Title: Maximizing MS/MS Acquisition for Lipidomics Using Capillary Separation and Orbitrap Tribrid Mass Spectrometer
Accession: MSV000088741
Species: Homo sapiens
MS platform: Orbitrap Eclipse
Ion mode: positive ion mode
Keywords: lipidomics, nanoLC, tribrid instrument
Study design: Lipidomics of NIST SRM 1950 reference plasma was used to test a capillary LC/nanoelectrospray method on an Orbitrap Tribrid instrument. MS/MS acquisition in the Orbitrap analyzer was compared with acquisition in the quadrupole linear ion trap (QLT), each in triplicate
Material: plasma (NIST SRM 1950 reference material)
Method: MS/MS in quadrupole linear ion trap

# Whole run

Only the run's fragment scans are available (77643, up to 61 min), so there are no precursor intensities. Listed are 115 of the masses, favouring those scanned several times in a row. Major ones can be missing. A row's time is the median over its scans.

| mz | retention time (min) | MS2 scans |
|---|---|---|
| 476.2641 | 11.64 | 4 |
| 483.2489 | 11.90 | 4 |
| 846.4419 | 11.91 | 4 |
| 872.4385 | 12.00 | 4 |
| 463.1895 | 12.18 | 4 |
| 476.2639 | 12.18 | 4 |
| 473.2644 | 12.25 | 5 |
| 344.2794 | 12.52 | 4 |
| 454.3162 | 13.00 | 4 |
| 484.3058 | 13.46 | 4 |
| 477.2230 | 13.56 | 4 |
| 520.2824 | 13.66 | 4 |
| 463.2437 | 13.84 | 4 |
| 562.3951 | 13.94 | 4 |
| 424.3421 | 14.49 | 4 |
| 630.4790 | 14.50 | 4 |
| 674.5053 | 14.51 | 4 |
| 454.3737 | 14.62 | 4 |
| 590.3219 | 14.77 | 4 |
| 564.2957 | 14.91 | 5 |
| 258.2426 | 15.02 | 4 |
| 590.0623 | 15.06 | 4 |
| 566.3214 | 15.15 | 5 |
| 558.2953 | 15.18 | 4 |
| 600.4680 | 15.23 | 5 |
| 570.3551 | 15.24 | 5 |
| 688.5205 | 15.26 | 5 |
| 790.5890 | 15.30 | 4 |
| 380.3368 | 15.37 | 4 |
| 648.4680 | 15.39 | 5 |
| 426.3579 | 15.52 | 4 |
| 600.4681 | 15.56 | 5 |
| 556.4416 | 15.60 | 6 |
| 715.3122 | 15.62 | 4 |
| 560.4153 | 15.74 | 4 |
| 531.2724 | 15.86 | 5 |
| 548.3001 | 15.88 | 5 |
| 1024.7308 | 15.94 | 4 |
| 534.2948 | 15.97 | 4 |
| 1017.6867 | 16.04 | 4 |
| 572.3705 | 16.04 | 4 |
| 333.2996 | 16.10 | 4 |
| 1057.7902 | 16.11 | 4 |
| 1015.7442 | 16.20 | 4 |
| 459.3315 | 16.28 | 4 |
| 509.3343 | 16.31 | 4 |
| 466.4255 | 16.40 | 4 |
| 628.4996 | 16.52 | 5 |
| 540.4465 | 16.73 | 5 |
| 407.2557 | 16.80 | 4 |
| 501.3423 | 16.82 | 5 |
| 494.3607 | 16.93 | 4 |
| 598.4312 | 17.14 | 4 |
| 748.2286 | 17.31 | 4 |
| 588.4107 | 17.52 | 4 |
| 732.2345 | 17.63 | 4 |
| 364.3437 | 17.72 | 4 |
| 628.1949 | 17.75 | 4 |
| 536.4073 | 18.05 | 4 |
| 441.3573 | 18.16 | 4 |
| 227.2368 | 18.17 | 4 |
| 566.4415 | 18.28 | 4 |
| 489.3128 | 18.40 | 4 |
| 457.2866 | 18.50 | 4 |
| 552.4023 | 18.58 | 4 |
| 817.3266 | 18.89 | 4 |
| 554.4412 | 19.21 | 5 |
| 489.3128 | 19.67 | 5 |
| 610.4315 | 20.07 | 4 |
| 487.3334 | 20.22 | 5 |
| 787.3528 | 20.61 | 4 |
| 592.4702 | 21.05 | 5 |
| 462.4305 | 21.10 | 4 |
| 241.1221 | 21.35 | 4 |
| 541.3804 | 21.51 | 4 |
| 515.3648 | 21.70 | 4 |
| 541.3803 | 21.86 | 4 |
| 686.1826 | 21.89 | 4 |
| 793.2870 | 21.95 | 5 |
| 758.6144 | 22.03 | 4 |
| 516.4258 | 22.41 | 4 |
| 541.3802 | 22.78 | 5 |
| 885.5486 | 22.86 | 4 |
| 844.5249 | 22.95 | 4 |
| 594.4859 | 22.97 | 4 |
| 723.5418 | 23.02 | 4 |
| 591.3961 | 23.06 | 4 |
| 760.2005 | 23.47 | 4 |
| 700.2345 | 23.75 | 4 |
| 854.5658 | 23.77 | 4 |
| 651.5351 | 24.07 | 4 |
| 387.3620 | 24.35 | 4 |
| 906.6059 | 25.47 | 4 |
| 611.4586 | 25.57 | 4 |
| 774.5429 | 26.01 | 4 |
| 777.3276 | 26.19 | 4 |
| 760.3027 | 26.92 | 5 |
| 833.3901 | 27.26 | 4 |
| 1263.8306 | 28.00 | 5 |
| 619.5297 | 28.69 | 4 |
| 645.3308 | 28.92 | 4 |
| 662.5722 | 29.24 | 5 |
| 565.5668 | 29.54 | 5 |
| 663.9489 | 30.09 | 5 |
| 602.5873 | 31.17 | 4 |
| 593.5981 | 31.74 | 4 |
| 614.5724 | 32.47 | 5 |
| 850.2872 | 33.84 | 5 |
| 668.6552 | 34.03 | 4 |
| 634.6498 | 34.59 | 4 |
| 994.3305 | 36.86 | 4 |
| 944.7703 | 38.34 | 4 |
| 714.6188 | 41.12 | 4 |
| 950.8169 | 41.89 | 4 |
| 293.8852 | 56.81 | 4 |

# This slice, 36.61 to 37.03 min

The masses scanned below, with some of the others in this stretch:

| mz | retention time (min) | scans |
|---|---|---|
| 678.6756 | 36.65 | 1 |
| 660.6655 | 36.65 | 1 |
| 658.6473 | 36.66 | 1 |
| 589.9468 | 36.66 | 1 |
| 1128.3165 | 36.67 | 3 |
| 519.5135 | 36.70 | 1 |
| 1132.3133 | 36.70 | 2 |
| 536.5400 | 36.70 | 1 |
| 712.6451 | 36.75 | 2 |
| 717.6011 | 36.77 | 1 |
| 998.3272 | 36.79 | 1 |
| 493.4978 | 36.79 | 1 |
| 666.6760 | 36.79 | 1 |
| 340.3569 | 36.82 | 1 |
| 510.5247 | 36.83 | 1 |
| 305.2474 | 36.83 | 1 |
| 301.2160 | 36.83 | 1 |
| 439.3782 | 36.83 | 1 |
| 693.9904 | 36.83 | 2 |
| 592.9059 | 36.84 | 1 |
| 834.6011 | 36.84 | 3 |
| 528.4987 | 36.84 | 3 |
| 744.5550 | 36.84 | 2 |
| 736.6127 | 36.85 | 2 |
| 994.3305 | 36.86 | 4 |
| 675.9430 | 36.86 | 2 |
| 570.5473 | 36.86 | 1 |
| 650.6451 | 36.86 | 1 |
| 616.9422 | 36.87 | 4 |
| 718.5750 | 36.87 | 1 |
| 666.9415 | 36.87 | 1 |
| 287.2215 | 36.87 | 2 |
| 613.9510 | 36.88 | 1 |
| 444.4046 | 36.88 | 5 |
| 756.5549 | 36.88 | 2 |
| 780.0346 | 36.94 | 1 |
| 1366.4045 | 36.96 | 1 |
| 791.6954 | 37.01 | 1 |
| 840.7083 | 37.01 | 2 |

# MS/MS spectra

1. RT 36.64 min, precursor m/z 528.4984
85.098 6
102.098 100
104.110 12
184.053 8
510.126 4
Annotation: Best ion formula, uncertain: C32H66NO4+. Much of the strong signal is not assigned to this ion.

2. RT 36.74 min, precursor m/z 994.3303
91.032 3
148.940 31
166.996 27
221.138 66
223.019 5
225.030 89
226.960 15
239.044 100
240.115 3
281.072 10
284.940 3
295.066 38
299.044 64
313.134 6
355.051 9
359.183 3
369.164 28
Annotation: Reads as siloxane background ion. A better scan would help confirm this.

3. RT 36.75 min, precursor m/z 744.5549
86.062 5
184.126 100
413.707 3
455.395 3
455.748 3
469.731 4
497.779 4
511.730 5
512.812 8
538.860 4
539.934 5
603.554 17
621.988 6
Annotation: Composition C41H79NO8P+; not identified further. A better scan would help confirm this.

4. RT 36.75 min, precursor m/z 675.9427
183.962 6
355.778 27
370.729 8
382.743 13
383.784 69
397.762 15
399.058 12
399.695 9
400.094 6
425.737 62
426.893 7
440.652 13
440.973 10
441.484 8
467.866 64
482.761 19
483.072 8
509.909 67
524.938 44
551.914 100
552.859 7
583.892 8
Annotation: Reads as inorganic or metal-containing ion.

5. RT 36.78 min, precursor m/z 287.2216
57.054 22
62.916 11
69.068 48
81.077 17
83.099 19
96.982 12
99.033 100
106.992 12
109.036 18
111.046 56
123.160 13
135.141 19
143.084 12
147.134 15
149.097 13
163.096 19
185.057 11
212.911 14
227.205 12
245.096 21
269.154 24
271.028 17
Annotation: Best ion formula, uncertain: C16H31O4+. A better scan would help confirm this. Much of the strong signal is not assigned to this ion.

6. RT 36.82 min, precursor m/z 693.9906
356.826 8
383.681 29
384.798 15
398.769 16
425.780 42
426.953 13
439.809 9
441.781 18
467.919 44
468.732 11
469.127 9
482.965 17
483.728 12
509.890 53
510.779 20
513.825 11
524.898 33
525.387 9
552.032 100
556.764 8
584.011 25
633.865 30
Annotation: Reads as inorganic or metal-containing ion.

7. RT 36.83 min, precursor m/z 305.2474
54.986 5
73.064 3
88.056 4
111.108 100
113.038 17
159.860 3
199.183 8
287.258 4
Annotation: Best ion formula, uncertain: C20H33O2+. Much of the strong signal is not assigned to this ion.

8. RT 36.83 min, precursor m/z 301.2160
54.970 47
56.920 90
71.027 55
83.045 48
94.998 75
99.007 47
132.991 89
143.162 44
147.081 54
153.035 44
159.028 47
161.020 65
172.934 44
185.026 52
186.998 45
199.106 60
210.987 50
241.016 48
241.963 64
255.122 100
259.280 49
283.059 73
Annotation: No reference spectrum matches. No confident formula.

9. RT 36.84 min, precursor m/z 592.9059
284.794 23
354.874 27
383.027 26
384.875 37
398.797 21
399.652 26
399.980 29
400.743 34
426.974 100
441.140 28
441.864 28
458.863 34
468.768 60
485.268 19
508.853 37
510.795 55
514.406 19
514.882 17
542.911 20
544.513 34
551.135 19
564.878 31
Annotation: Reads as inorganic or metal-containing ion.

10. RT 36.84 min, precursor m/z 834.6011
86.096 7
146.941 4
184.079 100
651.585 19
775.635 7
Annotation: Best ion formula, uncertain: C48H85NO8P+. A better scan would help confirm this. Much of the strong signal is not assigned to this ion.

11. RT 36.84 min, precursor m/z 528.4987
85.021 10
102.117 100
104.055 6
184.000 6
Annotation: Best ion formula, uncertain: C32H66NO4+. Much of the strong signal is not assigned to this ion.

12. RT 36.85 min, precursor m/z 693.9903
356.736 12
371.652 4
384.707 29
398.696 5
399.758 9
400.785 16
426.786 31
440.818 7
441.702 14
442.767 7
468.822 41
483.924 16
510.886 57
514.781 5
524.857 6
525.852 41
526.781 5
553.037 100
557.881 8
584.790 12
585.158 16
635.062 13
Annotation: Reads as inorganic or metal-containing ion.

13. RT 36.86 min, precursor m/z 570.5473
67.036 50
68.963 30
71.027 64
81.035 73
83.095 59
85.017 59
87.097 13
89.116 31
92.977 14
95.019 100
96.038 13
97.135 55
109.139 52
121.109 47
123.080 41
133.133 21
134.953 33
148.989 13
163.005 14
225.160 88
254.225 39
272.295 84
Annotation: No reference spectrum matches. No confident formula.

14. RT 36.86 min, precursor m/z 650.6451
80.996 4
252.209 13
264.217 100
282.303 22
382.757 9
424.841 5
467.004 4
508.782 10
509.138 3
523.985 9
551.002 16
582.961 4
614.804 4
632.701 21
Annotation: Composition C42H84NO3+; not identified further. A better scan would help confirm this. Much of the strong signal is not assigned to this ion.

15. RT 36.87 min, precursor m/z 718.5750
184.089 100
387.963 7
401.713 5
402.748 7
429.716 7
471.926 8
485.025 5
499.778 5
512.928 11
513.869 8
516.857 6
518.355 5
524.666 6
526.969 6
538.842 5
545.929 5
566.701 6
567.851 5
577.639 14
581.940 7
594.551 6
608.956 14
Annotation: Best ion formula, uncertain: C40H81NO7P+.

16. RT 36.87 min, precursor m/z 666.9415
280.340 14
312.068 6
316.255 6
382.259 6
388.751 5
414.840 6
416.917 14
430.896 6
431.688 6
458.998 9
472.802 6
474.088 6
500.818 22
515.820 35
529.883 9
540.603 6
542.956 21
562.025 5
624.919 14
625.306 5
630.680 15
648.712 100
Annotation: Reads as inorganic or metal-containing ion.

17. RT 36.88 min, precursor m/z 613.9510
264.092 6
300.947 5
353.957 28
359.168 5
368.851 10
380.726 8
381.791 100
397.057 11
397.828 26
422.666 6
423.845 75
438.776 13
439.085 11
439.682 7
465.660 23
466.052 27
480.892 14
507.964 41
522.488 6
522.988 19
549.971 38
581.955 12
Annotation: Reads as inorganic or metal-containing ion.

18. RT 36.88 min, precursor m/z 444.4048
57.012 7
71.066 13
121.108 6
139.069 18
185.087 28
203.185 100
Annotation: Composition C26H54NO4+; not identified further. A better scan would help confirm this. Much of the strong signal is not assigned to this ion.

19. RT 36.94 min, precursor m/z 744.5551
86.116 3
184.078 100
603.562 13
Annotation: Composition C41H79NO8P+; not identified further. Much of the strong signal is not assigned to this ion.

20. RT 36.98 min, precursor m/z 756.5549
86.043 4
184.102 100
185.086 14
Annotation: Composition C42H79NO8P+; not identified further. A better scan would help confirm this.

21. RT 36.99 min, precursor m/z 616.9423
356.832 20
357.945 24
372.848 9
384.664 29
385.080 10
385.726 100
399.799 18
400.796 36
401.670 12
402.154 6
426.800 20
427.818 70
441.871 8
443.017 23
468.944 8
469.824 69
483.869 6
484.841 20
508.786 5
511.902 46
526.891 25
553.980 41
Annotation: Reads as inorganic or metal-containing ion.

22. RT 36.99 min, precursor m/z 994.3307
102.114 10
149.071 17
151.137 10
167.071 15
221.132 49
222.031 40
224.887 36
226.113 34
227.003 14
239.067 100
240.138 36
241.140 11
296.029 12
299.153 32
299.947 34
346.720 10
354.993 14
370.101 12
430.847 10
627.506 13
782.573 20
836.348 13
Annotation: Reads as siloxane background ion. A better scan would help confirm this.

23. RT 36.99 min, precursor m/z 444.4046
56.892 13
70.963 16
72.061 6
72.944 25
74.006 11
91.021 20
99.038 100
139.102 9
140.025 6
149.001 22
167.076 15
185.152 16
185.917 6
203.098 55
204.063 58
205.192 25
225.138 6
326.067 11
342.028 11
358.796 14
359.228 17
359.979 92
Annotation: Composition C26H54NO4+; not identified further. A better scan would help confirm this. Much of the strong signal is not assigned to this ion.

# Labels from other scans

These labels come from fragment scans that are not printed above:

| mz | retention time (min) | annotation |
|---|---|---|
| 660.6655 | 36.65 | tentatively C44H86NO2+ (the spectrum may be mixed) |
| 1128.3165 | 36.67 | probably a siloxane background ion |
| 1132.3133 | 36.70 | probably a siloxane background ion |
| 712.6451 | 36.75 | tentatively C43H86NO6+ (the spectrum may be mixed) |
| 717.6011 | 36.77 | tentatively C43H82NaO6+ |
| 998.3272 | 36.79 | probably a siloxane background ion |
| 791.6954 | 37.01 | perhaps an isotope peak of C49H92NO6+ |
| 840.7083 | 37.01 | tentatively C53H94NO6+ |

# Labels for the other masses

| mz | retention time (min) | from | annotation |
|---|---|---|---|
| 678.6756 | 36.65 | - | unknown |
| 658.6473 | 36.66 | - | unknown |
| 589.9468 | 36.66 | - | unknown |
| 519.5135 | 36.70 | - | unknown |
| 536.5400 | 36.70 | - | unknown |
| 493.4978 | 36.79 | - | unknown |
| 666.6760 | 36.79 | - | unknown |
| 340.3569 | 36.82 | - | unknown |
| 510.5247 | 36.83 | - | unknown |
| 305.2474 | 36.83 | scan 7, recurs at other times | tentatively C20H33O2+ (the spectrum may be mixed) (perhaps background, or a peak's tail) |
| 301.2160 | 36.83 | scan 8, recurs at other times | unknown (perhaps background, or a peak's tail) |
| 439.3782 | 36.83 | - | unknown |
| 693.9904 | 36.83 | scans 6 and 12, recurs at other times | probably an inorganic or metal-containing ion (perhaps background, or a peak's tail) |
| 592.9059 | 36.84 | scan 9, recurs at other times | probably an inorganic or metal-containing ion (perhaps background, or a peak's tail) |
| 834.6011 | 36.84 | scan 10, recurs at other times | tentatively C48H85NO8P+ (the spectrum may be mixed) (perhaps background, or a peak's tail) |
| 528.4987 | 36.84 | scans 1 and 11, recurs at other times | tentatively C32H66NO4+ (the spectrum may be mixed) (perhaps background, or a peak's tail) |
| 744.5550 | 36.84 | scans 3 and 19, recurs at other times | probably C41H79NO8P+ (perhaps background, or a peak's tail) |
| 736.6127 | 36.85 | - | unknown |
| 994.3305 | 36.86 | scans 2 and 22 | probably a siloxane background ion |
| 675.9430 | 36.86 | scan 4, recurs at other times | probably an inorganic or metal-containing ion (perhaps background, or a peak's tail) |
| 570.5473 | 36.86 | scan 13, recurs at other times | unknown (perhaps background, or a peak's tail) |
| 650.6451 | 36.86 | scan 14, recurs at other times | probably C42H84NO3+ (the spectrum may be mixed) (perhaps background, or a peak's tail) |
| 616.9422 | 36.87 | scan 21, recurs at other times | probably an inorganic or metal-containing ion (perhaps background, or a peak's tail) |
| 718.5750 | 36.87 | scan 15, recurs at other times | tentatively C40H81NO7P+ (perhaps background, or a peak's tail) |
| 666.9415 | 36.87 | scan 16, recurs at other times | probably an inorganic or metal-containing ion (perhaps background, or a peak's tail) |
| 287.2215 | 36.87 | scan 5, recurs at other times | tentatively C16H31O4+ (the spectrum may be mixed) (perhaps background, or a peak's tail) |
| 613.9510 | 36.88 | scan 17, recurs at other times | probably an inorganic or metal-containing ion (perhaps background, or a peak's tail) |
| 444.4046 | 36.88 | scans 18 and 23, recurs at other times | probably C26H54NO4+ (the spectrum may be mixed) (perhaps background, or a peak's tail) |
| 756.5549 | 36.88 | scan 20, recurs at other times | probably C42H79NO8P+ (perhaps background, or a peak's tail) |
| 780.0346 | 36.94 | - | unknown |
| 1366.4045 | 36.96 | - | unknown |